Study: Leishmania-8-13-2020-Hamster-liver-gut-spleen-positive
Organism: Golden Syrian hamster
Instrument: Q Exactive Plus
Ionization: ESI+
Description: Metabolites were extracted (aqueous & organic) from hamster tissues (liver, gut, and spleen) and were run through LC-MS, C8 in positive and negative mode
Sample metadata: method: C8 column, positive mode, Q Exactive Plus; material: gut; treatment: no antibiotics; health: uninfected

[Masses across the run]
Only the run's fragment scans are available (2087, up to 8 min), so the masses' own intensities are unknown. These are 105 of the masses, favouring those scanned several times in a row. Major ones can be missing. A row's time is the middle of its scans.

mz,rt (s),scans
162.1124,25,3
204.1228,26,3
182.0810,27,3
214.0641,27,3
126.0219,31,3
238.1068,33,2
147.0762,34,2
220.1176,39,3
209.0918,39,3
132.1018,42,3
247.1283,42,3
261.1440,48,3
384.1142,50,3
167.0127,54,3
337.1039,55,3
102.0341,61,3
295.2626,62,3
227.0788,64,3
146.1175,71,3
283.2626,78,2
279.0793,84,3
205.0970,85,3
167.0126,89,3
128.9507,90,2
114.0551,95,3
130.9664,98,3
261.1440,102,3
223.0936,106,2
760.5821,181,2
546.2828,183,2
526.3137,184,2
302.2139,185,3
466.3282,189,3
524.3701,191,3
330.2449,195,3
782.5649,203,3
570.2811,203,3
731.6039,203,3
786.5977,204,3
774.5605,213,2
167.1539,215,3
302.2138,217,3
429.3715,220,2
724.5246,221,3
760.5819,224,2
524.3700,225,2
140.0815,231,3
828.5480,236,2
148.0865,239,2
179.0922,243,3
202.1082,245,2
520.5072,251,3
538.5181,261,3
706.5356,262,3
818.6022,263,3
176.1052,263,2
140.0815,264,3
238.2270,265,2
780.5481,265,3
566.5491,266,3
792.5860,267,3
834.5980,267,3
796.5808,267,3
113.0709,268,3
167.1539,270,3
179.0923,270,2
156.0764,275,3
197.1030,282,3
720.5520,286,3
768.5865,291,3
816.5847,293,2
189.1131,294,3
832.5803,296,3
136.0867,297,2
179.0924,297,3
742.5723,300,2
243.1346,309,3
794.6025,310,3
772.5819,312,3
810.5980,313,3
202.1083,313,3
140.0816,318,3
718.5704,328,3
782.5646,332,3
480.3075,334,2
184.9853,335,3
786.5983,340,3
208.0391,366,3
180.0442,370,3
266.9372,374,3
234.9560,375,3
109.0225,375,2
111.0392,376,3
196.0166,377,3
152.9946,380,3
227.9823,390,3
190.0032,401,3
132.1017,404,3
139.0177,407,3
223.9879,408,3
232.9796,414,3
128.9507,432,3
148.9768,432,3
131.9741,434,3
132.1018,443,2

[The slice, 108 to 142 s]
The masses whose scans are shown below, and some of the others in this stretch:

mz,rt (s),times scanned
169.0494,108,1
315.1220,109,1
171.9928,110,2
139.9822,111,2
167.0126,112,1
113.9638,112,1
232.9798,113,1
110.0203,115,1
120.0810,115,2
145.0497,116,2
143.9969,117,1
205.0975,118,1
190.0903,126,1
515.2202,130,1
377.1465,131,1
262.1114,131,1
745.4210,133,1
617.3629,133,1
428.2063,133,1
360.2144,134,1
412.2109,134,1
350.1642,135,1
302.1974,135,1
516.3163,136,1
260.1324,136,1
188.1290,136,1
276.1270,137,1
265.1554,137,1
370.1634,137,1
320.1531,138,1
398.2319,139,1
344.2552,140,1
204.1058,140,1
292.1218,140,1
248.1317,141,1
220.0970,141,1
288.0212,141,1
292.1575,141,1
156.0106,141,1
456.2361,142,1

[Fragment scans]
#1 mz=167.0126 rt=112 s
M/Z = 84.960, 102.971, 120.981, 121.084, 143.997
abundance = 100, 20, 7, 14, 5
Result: Reads as inorganic or metal-containing ion. Confidence 0.80.

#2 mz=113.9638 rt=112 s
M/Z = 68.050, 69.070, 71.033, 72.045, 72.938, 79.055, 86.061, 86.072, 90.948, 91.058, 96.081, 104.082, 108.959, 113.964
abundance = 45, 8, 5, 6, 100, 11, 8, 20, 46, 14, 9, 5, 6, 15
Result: Probably not a sample metabolite as such: iron adduct ion, FeC2H4NO+. Confidence 0.97.

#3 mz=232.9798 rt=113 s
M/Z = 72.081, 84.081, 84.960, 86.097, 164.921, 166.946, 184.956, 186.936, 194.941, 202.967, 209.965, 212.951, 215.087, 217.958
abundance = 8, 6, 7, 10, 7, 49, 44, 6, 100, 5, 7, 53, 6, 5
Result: Reads as inorganic or metal-containing ion. Confidence 0.80.

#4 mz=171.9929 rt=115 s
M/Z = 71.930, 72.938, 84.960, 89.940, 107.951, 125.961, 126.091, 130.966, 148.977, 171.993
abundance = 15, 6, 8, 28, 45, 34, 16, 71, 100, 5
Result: Reads as inorganic or metal-containing ion. Confidence 0.80.

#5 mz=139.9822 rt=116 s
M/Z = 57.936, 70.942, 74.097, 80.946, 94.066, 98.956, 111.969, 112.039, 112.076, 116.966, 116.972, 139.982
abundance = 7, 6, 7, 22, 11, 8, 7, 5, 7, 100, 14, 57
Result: Reads as inorganic or metal-containing ion. Confidence 0.80.

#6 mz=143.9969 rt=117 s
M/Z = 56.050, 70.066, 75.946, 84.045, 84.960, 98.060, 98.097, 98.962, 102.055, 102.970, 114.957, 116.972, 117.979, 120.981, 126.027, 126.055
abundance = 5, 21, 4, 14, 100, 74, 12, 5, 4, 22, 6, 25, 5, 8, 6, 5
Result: Probably not a sample metabolite as such: calcium adduct ion, CaC4H5N2Na+. A better scan would help confirm this. Confidence 0.78.

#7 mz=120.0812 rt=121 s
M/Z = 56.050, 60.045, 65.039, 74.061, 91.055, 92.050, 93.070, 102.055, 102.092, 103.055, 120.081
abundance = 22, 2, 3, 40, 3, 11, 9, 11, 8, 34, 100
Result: Neutral losses: NH3 to 103.055, HCN to 93.070, C2H4 to 92.050. Fragment formulas: 103.055 C8H7+, 92.050 C6H6N+, 56.050 C3H6N+. Composition C8H10N+; not identified further. Confidence 1.00.

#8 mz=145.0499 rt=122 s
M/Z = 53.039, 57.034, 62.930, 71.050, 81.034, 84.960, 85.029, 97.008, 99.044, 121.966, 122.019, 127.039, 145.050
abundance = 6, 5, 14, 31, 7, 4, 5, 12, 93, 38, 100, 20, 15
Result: Neutral losses: H2O to 127.039, CH2O2 to 99.044, C2H2O3 to 71.050. Composition C6H9O4+; not identified further. Some main peaks are unassigned, so the spectrum may be mixed.

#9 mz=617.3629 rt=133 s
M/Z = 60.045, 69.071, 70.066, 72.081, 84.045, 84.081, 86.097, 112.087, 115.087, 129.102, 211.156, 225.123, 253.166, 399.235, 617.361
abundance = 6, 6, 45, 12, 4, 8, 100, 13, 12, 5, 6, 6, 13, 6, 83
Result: Fragments: 112.087 C5H10N3+, 86.097 C5H12N+, 70.066 C4H8N+. Likely formula C26H48N8O9 ([M+H]+, ion C26H49N8O9+). Confidence 0.77.

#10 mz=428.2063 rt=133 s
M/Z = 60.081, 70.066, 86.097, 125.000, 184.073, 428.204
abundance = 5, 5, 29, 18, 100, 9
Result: Assigned ions: 184.073 C5H15NO4P+, 125.000 C2H6O4P+, 86.097 C5H12N+. Likely the lipid LPC 9:1;O2 (C17H34NO9P, [M+H]+). Confidence 0.76.

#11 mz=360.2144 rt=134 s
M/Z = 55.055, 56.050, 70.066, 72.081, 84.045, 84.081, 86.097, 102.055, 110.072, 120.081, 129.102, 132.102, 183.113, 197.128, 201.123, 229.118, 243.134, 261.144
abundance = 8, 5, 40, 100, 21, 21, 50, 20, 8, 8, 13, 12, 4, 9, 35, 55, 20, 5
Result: Tentative composition C21H30NO4+. This spectrum alone may not be enough to confirm it. Confidence 0.67.

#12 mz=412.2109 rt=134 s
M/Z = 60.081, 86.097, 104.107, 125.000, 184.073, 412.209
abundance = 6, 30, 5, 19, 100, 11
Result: Peaks explained: 184.073 C5H15NO4P+, 125.000 C2H6O4P+, 86.097 C5H12N+. Tentatively the lipid LPC 9:1;O (C17H34NO8P, [M+H]+). Confidence 0.74.

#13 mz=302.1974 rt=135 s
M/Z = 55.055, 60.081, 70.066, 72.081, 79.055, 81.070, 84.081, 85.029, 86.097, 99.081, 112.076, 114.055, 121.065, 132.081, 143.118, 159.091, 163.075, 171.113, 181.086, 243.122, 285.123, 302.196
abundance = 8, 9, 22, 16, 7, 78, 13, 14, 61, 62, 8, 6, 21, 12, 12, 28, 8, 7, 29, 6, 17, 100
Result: Assigned product ions: 99.081 C6H11O+, 86.097 C5H12N+, 81.070 C6H9+, 70.066 C4H8N+. Likely formula C15H27NO5 ([M+H]+, ion C15H28NO5+). Confidence 0.73.
Chance of each structure for C15H27NO5 [M+H]+:
- CC1CCCC(CC(=O)OC(CC(=O)[O-])C[N+](C)(C)C)O1 (in silico) (0.12)
- not listed (0.88)

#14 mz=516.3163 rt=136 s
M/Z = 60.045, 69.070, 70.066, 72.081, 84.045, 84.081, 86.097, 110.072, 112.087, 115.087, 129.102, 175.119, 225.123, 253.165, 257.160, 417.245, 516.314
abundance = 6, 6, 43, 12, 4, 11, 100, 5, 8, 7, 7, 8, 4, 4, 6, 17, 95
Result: Assigned product ions: 417.245 C17H33N6O6+, 175.119 C6H15N4O2+, 86.097 C5H12N+, 84.081 C5H10N+, 72.081 C4H10N+, 70.066 C4H8N+. Likely formula C22H41N7O7 ([M+H]+, ion C22H42N7O7+). Confidence 0.84.

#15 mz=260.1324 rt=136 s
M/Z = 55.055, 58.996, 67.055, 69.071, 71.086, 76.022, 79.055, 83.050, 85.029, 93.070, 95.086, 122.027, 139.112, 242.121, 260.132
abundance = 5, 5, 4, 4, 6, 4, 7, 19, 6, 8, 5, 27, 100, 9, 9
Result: Peaks explained: 242.121 C12H20NO2S+, 139.112 C9H15O+, 122.027 C3H8NO2S+, 93.070 C7H9+, 83.050 C5H7O+, 79.055 C6H7+. Likely formula C12H21NO3S ([M+H]+, ion C12H22NO3S+). Confidence 0.72.

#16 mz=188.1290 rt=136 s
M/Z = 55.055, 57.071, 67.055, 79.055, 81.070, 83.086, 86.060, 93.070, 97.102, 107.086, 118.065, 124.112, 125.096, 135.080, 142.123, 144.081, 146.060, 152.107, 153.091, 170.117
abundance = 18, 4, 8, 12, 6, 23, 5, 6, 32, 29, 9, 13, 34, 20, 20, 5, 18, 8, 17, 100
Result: Assigned ions: 170.117 C9H16NO2+, 125.096 C8H13O+, 97.102 C7H13+. Likely formula C9H17NO3 ([M+H]+, ion C9H18NO3+). Confidence 0.89.
Chance of each structure for C9H17NO3 [M+H]+:
- 8-amino-7-oxononanoic acid, CC(N)C(=O)CCCCCC(=O)O (0.06)
- 9-amino-9-oxononanoic acid, NC(=O)CCCCCCCC(=O)O (0.06)
- not listed (0.88)

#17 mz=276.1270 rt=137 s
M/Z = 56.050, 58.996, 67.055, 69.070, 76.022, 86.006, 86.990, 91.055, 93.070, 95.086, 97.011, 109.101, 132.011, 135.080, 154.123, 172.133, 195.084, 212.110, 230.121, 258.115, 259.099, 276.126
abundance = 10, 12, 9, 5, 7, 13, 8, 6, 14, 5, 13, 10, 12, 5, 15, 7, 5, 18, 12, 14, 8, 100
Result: Fragment formulas: 258.115 C12H20NO3S+, 212.110 C11H18NOS+, 154.123 C9H16NO+, 97.011 C5H5S+, 93.070 C7H9+, 86.006 C3H4NS+. [M+H]+ of C12H21NO4S; best candidate, uncertain: 2-(7-carboxyheptyl)-1,3-thiazolidine-4-carboxylic acid, O=C(O)CCCCCCCC1NC(C(=O)O)CS1. Confidence 0.68. Likely class: Carboxylic acids and derivatives.
Chance of each structure for C12H21NO4S [M+H]+:
- 2-(7-carboxyheptyl)-1,3-thiazolidine-4-carboxylic acid, O=C(O)CCCCCCCC1NC(C(=O)O)CS1 (0.68)
- not listed (0.32)

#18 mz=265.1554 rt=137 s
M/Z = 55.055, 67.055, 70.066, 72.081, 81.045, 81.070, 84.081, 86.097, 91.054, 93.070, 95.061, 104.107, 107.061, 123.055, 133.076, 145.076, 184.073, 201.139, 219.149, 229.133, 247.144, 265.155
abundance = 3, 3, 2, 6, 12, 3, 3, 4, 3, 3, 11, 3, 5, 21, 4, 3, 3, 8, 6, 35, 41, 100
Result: Peaks explained: 247.144 C14H19N2O2+, 229.133 C14H17N2O+, 123.055 C6H7N2O+, 81.045 C4H5N2+. Likely formula C14H20N2O3 ([M+H]+, ion C14H21N2O3+). Confidence 0.76.

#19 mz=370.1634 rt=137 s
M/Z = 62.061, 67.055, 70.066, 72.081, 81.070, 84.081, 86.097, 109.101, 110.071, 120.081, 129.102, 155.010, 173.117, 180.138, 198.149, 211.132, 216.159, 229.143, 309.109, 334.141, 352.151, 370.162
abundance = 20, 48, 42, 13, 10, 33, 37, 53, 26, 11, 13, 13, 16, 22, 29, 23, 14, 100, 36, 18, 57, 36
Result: Fragments: 352.151 C14H27NO7P+, 229.143 C12H21O4+, 109.101 C8H13+, 67.055 C5H7+. Tentatively the lipid LPE 9:1;O (C14H28NO8P, [M+H]+). Confidence 0.92.

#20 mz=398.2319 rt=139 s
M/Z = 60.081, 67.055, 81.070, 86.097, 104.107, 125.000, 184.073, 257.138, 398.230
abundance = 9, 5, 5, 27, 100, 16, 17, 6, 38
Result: Likely the lipid LPC 9:0 (C17H36NO7P, [M+H]+). Confidence 0.73.

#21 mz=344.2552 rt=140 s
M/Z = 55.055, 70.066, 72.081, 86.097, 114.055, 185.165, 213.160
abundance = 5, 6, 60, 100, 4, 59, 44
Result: Fragments: 213.160 C11H21N2O2+, 185.165 C10H21N2O+, 86.097 C5H12N+, 72.081 C4H10N+, 70.066 C4H8N+, 55.055 C4H7+. Likely formula C17H33N3O4 ([M+H]+, ion C17H34N3O4+). Confidence 0.98. Likely class: Polypeptides.
Chance of each structure for C17H33N3O4 [M+H]+:
- Val-Ile-Ile, CCC(C)C(NC(=O)C(NC(=O)C(N)C(C)C)C(C)CC)C(=O)O (0.06)
- Val-Ile-Leu, CCC(C)C(NC(=O)C(N)C(C)C)C(=O)NC(CC(C)C)C(=O)O (0.04)
- Val-Leu-Ile, CCC(C)C(NC(=O)C(CC(C)C)NC(=O)C(N)C(C)C)C(=O)O (0.03)
- not listed (0.87)

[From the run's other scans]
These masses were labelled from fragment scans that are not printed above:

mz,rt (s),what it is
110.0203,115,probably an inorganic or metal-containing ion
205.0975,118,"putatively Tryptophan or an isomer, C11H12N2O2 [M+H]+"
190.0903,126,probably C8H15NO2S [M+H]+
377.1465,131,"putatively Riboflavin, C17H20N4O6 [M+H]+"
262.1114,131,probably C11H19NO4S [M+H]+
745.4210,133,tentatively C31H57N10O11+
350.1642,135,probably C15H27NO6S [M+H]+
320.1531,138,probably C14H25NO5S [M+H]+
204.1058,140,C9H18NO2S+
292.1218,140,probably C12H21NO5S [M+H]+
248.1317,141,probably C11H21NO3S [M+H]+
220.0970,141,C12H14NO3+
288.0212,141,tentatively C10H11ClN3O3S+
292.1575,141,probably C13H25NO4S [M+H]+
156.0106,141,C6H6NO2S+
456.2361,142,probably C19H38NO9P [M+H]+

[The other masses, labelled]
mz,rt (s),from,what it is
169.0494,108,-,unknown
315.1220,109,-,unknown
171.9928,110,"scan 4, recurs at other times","probably an inorganic or metal-containing ion (perhaps background, or a peak's tail)"
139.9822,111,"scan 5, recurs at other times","probably an inorganic or metal-containing ion (perhaps background, or a peak's tail)"
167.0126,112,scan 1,probably an inorganic or metal-containing ion
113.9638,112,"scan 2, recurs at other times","probably an iron adduct ion (perhaps background, or a peak's tail)"
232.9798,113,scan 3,probably an inorganic or metal-containing ion
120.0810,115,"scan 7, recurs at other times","C8H10N+ (perhaps background, or a peak's tail)"
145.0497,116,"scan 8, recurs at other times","probably C6H9O4+ (the spectrum may be mixed) (perhaps background, or a peak's tail)"
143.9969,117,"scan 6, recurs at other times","probably a calcium adduct ion (perhaps background, or a peak's tail)"
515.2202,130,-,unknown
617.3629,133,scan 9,probably C26H48N8O9 [M+H]+
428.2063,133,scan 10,"likely LPC 9:1;O2, C17H34NO9P [M+H]+"
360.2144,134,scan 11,tentatively C21H30NO4+
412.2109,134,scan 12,"tentatively LPC 9:1;O, C17H34NO8P [M+H]+"
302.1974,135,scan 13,probably C15H27NO5 [M+H]+
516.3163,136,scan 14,probably C22H41N7O7 [M+H]+
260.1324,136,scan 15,probably C12H21NO3S [M+H]+
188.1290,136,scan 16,probably C9H17NO3 [M+H]+
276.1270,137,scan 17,"tentatively 2-(7-carboxyheptyl)-1,3-thiazolidine-4-carboxylic acid, C12H21NO4S [M+H]+"
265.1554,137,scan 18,probably C14H20N2O3 [M+H]+
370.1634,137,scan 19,"tentatively LPE 9:1;O, C14H28NO8P [M+H]+"
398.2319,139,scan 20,"likely LPC 9:0, C17H36NO7P [M+H]+, often an added standard"
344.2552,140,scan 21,probably C17H33N3O4 [M+H]+